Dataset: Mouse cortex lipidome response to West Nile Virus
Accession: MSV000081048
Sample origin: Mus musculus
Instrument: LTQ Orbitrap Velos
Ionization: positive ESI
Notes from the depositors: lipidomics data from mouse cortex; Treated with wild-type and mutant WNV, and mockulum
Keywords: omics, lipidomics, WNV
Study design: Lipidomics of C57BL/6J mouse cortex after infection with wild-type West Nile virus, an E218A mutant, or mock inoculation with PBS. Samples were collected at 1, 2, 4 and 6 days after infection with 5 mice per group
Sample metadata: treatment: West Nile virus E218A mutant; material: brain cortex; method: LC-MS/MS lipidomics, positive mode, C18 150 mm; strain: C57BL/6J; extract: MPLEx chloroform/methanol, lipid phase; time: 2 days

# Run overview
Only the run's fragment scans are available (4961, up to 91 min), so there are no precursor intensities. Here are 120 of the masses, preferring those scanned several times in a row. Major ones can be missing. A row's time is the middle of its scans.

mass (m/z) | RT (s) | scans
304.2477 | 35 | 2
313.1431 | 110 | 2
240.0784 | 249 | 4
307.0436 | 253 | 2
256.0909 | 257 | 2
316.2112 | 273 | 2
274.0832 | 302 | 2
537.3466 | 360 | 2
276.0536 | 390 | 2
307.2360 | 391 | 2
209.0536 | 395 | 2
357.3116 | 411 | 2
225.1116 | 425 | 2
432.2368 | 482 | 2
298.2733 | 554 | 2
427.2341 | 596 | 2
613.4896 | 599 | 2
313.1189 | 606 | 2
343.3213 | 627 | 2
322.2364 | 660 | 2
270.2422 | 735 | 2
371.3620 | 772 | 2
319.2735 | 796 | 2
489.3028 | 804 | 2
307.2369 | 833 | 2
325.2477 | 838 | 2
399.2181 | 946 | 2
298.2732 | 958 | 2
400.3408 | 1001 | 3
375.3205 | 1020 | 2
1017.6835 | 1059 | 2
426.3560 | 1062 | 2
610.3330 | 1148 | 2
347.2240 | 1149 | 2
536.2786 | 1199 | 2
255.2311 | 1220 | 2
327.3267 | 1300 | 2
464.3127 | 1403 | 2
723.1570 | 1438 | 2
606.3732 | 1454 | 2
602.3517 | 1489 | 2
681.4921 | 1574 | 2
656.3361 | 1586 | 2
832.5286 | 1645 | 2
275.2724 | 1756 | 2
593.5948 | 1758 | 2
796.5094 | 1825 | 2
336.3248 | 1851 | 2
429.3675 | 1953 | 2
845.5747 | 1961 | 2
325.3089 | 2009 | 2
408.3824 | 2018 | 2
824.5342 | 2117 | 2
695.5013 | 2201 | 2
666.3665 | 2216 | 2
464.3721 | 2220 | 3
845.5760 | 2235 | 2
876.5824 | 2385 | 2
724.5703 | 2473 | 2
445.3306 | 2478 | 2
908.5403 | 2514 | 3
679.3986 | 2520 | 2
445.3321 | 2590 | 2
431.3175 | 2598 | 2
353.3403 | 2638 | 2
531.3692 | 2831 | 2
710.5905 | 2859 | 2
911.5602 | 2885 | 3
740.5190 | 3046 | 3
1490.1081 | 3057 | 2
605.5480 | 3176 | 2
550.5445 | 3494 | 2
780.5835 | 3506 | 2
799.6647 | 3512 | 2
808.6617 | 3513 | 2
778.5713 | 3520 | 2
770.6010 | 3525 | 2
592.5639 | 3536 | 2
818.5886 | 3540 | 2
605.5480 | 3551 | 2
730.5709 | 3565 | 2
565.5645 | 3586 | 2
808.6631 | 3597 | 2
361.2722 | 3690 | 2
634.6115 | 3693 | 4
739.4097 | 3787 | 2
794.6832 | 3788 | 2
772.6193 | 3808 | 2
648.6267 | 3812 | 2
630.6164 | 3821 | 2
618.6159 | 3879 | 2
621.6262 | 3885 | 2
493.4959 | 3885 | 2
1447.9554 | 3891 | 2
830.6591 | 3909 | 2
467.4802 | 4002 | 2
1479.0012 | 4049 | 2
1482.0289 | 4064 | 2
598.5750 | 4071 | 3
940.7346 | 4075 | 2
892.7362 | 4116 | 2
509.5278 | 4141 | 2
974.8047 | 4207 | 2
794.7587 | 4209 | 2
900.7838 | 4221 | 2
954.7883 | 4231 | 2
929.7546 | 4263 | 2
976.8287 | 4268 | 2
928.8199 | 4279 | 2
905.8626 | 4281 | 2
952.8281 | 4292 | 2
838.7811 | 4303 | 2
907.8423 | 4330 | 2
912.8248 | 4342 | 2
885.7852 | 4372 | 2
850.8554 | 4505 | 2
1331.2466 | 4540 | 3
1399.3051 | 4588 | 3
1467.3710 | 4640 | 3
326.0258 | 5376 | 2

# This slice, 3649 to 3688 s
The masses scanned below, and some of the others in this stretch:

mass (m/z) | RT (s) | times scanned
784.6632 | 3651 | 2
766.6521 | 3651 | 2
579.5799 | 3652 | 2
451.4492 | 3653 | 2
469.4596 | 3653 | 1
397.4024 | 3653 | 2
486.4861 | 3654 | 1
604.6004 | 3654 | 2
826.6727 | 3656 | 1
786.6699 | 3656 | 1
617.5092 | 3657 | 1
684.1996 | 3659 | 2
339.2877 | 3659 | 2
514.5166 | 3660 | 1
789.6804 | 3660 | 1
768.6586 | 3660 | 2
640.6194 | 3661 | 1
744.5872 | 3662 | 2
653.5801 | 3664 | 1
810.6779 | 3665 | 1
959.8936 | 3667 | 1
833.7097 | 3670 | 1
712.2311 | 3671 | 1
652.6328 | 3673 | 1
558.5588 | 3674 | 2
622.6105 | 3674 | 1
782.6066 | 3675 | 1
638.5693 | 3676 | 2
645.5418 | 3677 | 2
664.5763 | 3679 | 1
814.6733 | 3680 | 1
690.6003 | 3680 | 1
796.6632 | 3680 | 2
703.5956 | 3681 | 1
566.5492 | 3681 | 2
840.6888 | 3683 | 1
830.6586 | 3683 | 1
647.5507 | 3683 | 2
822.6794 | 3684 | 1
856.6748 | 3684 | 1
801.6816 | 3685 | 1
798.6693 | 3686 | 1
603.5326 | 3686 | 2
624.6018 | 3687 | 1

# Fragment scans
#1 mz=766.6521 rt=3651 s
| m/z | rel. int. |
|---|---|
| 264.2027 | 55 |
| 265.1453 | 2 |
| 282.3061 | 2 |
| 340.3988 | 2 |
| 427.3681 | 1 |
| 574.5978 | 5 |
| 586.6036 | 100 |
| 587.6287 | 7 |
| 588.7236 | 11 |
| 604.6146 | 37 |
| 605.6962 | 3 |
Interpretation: C46H88NO7+; most likely C46H89NO8 as [M+H-H2O]+. No structure assigned. A better scan would help confirm this.

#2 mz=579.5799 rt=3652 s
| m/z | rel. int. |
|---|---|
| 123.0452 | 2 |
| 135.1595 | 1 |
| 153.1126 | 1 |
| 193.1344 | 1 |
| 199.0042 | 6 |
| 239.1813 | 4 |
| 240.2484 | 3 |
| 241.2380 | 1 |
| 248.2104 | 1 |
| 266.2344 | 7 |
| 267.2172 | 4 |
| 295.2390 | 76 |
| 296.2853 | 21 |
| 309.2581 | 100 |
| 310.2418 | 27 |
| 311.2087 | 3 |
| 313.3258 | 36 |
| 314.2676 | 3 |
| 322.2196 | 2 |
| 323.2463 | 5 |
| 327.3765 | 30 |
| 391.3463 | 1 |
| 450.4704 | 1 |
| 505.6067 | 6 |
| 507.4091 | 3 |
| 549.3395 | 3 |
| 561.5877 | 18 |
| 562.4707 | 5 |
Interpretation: The ion is C37H75N2O2+. A better scan would help confirm this.

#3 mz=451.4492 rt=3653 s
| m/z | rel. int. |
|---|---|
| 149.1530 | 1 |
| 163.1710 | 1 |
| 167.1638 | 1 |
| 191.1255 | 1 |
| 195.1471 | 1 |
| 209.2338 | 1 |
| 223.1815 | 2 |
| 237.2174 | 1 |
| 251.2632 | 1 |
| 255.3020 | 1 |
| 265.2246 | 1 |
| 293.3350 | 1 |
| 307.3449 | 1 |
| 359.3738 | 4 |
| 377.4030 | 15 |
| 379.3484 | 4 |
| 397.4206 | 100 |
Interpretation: Best ion formula, uncertain: C30H59O2+. Another ion of the same compound would help confirm this.

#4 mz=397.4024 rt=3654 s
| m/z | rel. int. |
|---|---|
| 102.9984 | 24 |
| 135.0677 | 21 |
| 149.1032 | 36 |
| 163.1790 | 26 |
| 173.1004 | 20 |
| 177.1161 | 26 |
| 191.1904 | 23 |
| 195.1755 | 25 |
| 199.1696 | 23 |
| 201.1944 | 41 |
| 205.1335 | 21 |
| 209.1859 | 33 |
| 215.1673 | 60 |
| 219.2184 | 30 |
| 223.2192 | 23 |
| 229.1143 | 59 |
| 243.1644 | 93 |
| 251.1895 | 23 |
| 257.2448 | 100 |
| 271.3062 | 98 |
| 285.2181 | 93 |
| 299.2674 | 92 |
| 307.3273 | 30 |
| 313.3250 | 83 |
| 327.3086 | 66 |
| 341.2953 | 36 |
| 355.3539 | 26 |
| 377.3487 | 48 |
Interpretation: Best ion formula, uncertain: C26H53O2+. Some main peaks are unassigned, so the spectrum may be mixed.

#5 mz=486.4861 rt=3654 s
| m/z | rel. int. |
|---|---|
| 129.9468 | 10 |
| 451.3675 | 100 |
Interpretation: Best ion formula, uncertain: C30H64NO3+. Another ion of the same compound would help confirm this.

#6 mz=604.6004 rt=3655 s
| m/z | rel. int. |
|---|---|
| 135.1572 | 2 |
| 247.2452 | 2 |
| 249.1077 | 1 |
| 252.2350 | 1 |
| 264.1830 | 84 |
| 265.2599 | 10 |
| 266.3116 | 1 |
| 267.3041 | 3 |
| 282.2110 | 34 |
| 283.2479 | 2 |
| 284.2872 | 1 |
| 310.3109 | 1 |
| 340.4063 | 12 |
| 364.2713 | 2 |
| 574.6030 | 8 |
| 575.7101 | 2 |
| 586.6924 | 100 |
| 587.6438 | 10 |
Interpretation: The ion is C40H78NO2+. A better scan would help confirm this. Some main peaks are unassigned, so the spectrum may be mixed.

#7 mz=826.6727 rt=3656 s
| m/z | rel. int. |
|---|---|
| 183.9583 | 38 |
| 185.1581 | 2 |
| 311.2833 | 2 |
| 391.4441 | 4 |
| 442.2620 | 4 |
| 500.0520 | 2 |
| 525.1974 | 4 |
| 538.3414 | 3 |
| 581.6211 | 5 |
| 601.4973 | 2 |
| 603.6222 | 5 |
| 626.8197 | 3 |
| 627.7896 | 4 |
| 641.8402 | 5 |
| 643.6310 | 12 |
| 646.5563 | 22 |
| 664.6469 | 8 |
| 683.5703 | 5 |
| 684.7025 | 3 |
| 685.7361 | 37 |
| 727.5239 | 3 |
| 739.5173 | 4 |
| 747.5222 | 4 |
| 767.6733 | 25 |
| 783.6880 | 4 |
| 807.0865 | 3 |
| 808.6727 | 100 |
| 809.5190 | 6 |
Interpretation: Best ion formula, uncertain: C48H92NO9+.

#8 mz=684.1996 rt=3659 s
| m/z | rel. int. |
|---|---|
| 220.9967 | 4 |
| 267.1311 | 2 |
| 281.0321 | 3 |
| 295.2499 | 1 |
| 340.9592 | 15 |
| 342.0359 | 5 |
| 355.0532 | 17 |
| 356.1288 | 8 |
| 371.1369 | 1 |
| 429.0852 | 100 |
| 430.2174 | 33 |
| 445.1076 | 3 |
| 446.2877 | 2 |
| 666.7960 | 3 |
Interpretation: Likely siloxane background ion. A better scan would help confirm this.

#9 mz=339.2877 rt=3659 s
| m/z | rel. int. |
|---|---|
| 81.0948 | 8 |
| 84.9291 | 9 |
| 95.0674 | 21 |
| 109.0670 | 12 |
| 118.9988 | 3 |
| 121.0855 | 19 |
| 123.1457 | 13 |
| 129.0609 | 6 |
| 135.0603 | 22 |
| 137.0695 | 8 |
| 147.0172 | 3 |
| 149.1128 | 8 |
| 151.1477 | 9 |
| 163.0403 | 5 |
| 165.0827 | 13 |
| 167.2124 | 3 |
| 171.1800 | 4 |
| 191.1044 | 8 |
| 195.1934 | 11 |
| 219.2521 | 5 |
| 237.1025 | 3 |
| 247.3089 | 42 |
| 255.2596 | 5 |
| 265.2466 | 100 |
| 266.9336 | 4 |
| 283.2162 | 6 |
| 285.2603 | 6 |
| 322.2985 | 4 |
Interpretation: The ion is C21H39O3+. A better scan would help confirm this. Some main peaks are unassigned, so the spectrum may be mixed.

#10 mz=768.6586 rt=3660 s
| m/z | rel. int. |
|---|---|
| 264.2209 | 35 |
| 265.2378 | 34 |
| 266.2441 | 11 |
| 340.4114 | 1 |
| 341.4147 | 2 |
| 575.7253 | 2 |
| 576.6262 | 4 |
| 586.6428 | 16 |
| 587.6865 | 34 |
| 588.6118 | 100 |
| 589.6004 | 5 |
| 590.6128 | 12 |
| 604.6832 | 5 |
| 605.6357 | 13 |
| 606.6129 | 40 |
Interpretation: Best ion formula, uncertain: C46H88NO7+. What was isolated is the M+2 isotope of that ion.

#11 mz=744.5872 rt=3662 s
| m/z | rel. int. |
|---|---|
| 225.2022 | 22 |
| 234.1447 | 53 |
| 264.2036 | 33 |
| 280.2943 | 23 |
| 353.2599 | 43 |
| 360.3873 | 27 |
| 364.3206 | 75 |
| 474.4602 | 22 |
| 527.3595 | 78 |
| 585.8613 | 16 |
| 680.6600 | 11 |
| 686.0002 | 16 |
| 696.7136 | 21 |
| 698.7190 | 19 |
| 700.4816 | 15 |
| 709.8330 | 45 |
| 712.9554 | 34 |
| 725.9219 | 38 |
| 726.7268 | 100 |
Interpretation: The ion is C42H83NO7P+. A better scan would help confirm this.

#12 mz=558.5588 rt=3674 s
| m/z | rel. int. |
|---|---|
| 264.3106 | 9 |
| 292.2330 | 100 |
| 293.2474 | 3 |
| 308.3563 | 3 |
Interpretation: The ion is C38H72NO+. A better scan would help confirm this. Some main peaks are unassigned, so the spectrum may be mixed.

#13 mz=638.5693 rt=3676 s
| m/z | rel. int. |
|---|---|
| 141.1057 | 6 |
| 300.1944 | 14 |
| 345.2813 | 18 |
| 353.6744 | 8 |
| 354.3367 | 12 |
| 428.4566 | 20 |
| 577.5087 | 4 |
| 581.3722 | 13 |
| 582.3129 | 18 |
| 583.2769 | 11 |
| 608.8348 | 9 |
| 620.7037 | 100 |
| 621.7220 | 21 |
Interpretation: Best ion formula, uncertain: C39H76NO5+. A better scan would help confirm this. Some main peaks are unassigned, so the spectrum may be mixed.

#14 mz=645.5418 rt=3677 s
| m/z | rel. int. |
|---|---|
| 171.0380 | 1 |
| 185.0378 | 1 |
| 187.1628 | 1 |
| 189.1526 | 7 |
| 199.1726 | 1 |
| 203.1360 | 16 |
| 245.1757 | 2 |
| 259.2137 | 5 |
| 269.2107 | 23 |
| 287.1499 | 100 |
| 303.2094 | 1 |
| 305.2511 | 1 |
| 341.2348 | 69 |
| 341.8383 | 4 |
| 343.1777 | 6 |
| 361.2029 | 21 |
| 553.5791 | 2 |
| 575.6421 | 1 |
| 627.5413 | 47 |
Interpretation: The ion is C41H73O5+. A better scan would help confirm this. Some main peaks are unassigned, so the spectrum may be mixed.

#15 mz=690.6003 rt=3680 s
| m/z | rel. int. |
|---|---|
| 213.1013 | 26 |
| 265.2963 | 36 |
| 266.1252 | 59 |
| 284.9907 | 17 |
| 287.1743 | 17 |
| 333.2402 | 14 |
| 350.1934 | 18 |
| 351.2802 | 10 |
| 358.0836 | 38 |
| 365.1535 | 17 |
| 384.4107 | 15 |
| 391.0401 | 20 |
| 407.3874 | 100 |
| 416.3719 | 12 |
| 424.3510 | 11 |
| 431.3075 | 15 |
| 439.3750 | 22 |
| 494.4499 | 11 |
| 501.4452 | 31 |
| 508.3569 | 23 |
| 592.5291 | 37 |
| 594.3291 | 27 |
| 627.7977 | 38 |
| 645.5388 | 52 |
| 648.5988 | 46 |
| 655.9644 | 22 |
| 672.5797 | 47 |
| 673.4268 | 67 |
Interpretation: Best ion formula, uncertain: C43H80NO5+.

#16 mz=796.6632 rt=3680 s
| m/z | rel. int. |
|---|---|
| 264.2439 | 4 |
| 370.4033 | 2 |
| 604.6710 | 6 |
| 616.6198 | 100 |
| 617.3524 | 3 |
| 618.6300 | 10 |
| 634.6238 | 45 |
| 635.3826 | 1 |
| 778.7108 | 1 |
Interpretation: The ion is C47H90NO8+. A better scan would help confirm this.

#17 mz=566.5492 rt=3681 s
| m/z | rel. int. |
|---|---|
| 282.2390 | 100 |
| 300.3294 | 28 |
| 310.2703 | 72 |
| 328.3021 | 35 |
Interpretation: Best ion formula, uncertain: C36H72NO3+. Some main peaks are unassigned, so the spectrum may be mixed.

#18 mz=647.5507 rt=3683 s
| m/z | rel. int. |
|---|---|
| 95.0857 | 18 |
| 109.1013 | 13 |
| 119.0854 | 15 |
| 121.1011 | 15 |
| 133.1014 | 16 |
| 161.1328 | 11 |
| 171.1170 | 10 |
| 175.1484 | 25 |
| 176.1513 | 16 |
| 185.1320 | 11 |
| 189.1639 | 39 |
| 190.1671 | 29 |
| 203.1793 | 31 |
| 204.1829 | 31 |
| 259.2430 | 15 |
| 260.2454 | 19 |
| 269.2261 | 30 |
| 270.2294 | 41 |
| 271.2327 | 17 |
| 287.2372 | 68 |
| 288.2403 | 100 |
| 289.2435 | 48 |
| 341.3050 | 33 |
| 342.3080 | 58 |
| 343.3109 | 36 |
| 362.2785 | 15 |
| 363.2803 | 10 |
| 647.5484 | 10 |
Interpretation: By mass alone: 171.1170 C13H15+, 161.1328 C12H17+, 133.1014 C10H13+, 121.1011 C9H13+, 119.0854 C9H11+, 109.1013 C8H13+, 95.0857 C7H11+.

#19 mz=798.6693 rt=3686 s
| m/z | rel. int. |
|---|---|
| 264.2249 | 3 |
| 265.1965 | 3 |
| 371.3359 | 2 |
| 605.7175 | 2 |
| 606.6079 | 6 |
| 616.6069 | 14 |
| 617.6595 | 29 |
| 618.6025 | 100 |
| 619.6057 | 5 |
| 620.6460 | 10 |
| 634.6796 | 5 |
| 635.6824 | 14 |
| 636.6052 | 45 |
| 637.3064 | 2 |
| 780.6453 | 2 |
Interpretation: Best ion formula, uncertain: C47H90NO8+. What was isolated is the M+2 isotope of that ion.

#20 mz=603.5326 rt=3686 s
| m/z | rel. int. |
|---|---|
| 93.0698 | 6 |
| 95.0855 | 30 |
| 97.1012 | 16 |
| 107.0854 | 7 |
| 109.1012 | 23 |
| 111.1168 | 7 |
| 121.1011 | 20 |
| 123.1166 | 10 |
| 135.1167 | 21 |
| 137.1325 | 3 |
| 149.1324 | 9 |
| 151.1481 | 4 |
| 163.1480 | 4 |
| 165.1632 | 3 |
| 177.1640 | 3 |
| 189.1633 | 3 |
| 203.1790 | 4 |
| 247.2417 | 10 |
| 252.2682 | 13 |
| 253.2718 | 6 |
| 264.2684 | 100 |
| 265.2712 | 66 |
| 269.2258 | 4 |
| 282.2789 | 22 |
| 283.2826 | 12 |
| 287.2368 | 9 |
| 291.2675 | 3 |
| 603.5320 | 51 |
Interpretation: The ion is C39H71O4+. A better scan would help confirm this. Some main peaks are unassigned, so the spectrum may be mixed.

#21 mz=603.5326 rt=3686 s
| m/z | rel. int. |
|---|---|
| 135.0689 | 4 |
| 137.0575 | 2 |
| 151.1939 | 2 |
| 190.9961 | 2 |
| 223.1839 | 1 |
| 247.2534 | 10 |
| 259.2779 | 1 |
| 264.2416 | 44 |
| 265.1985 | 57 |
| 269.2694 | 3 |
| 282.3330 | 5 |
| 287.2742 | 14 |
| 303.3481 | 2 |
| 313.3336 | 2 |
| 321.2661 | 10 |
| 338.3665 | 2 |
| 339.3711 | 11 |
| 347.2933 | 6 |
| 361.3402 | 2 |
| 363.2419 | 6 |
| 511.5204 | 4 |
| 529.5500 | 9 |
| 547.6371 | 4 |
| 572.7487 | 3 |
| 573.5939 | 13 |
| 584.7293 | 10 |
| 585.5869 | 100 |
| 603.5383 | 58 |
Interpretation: The ion is C39H71O4+. A better scan would help confirm this. Some main peaks are unassigned, so the spectrum may be mixed.

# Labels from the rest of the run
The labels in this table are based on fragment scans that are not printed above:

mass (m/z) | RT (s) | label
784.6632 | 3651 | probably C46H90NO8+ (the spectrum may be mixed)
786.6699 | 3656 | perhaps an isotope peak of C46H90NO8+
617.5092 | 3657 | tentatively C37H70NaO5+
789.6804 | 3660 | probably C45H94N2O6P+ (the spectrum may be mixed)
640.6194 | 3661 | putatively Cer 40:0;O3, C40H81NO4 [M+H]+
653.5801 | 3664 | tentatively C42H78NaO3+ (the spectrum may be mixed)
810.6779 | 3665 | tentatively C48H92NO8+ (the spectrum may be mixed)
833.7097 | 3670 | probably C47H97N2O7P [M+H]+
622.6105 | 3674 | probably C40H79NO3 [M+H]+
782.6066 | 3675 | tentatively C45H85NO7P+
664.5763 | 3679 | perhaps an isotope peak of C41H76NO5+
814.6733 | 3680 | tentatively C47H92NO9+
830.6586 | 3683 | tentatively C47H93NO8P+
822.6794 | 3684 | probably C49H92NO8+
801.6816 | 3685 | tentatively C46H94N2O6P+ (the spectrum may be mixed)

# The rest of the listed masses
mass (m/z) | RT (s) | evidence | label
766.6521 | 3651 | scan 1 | probably C46H89NO8 [M+H-H2O]+
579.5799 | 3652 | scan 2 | probably C37H75N2O2+
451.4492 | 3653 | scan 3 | tentatively C30H59O2+
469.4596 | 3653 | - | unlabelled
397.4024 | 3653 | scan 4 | tentatively C26H53O2+ (the spectrum may be mixed)
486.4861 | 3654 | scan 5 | tentatively C30H64NO3+
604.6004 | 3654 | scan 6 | probably C40H78NO2+ (the spectrum may be mixed)
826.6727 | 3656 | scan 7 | tentatively C48H92NO9+
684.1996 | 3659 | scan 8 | probably a siloxane background ion
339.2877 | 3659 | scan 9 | probably C21H39O3+ (the spectrum may be mixed)
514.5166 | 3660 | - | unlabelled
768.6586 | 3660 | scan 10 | perhaps an isotope peak of C46H88NO7+
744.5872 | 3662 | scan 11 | probably C42H83NO7P+
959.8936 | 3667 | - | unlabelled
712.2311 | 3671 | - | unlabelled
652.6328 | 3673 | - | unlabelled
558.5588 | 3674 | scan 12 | probably C38H72NO+ (the spectrum may be mixed)
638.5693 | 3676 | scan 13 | tentatively C39H76NO5+ (the spectrum may be mixed)
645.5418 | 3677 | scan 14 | probably C41H73O5+ (the spectrum may be mixed)
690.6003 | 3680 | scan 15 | tentatively C43H80NO5+
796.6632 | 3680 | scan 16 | probably C47H90NO8+
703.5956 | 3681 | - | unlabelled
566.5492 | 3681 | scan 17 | tentatively C36H72NO3+ (the spectrum may be mixed)
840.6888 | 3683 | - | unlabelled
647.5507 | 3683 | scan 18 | unlabelled
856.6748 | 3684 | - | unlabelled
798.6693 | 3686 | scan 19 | perhaps an isotope peak of C47H90NO8+
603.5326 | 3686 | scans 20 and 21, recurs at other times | probably C39H71O4+ (the spectrum may be mixed) (perhaps background, or a peak's tail)
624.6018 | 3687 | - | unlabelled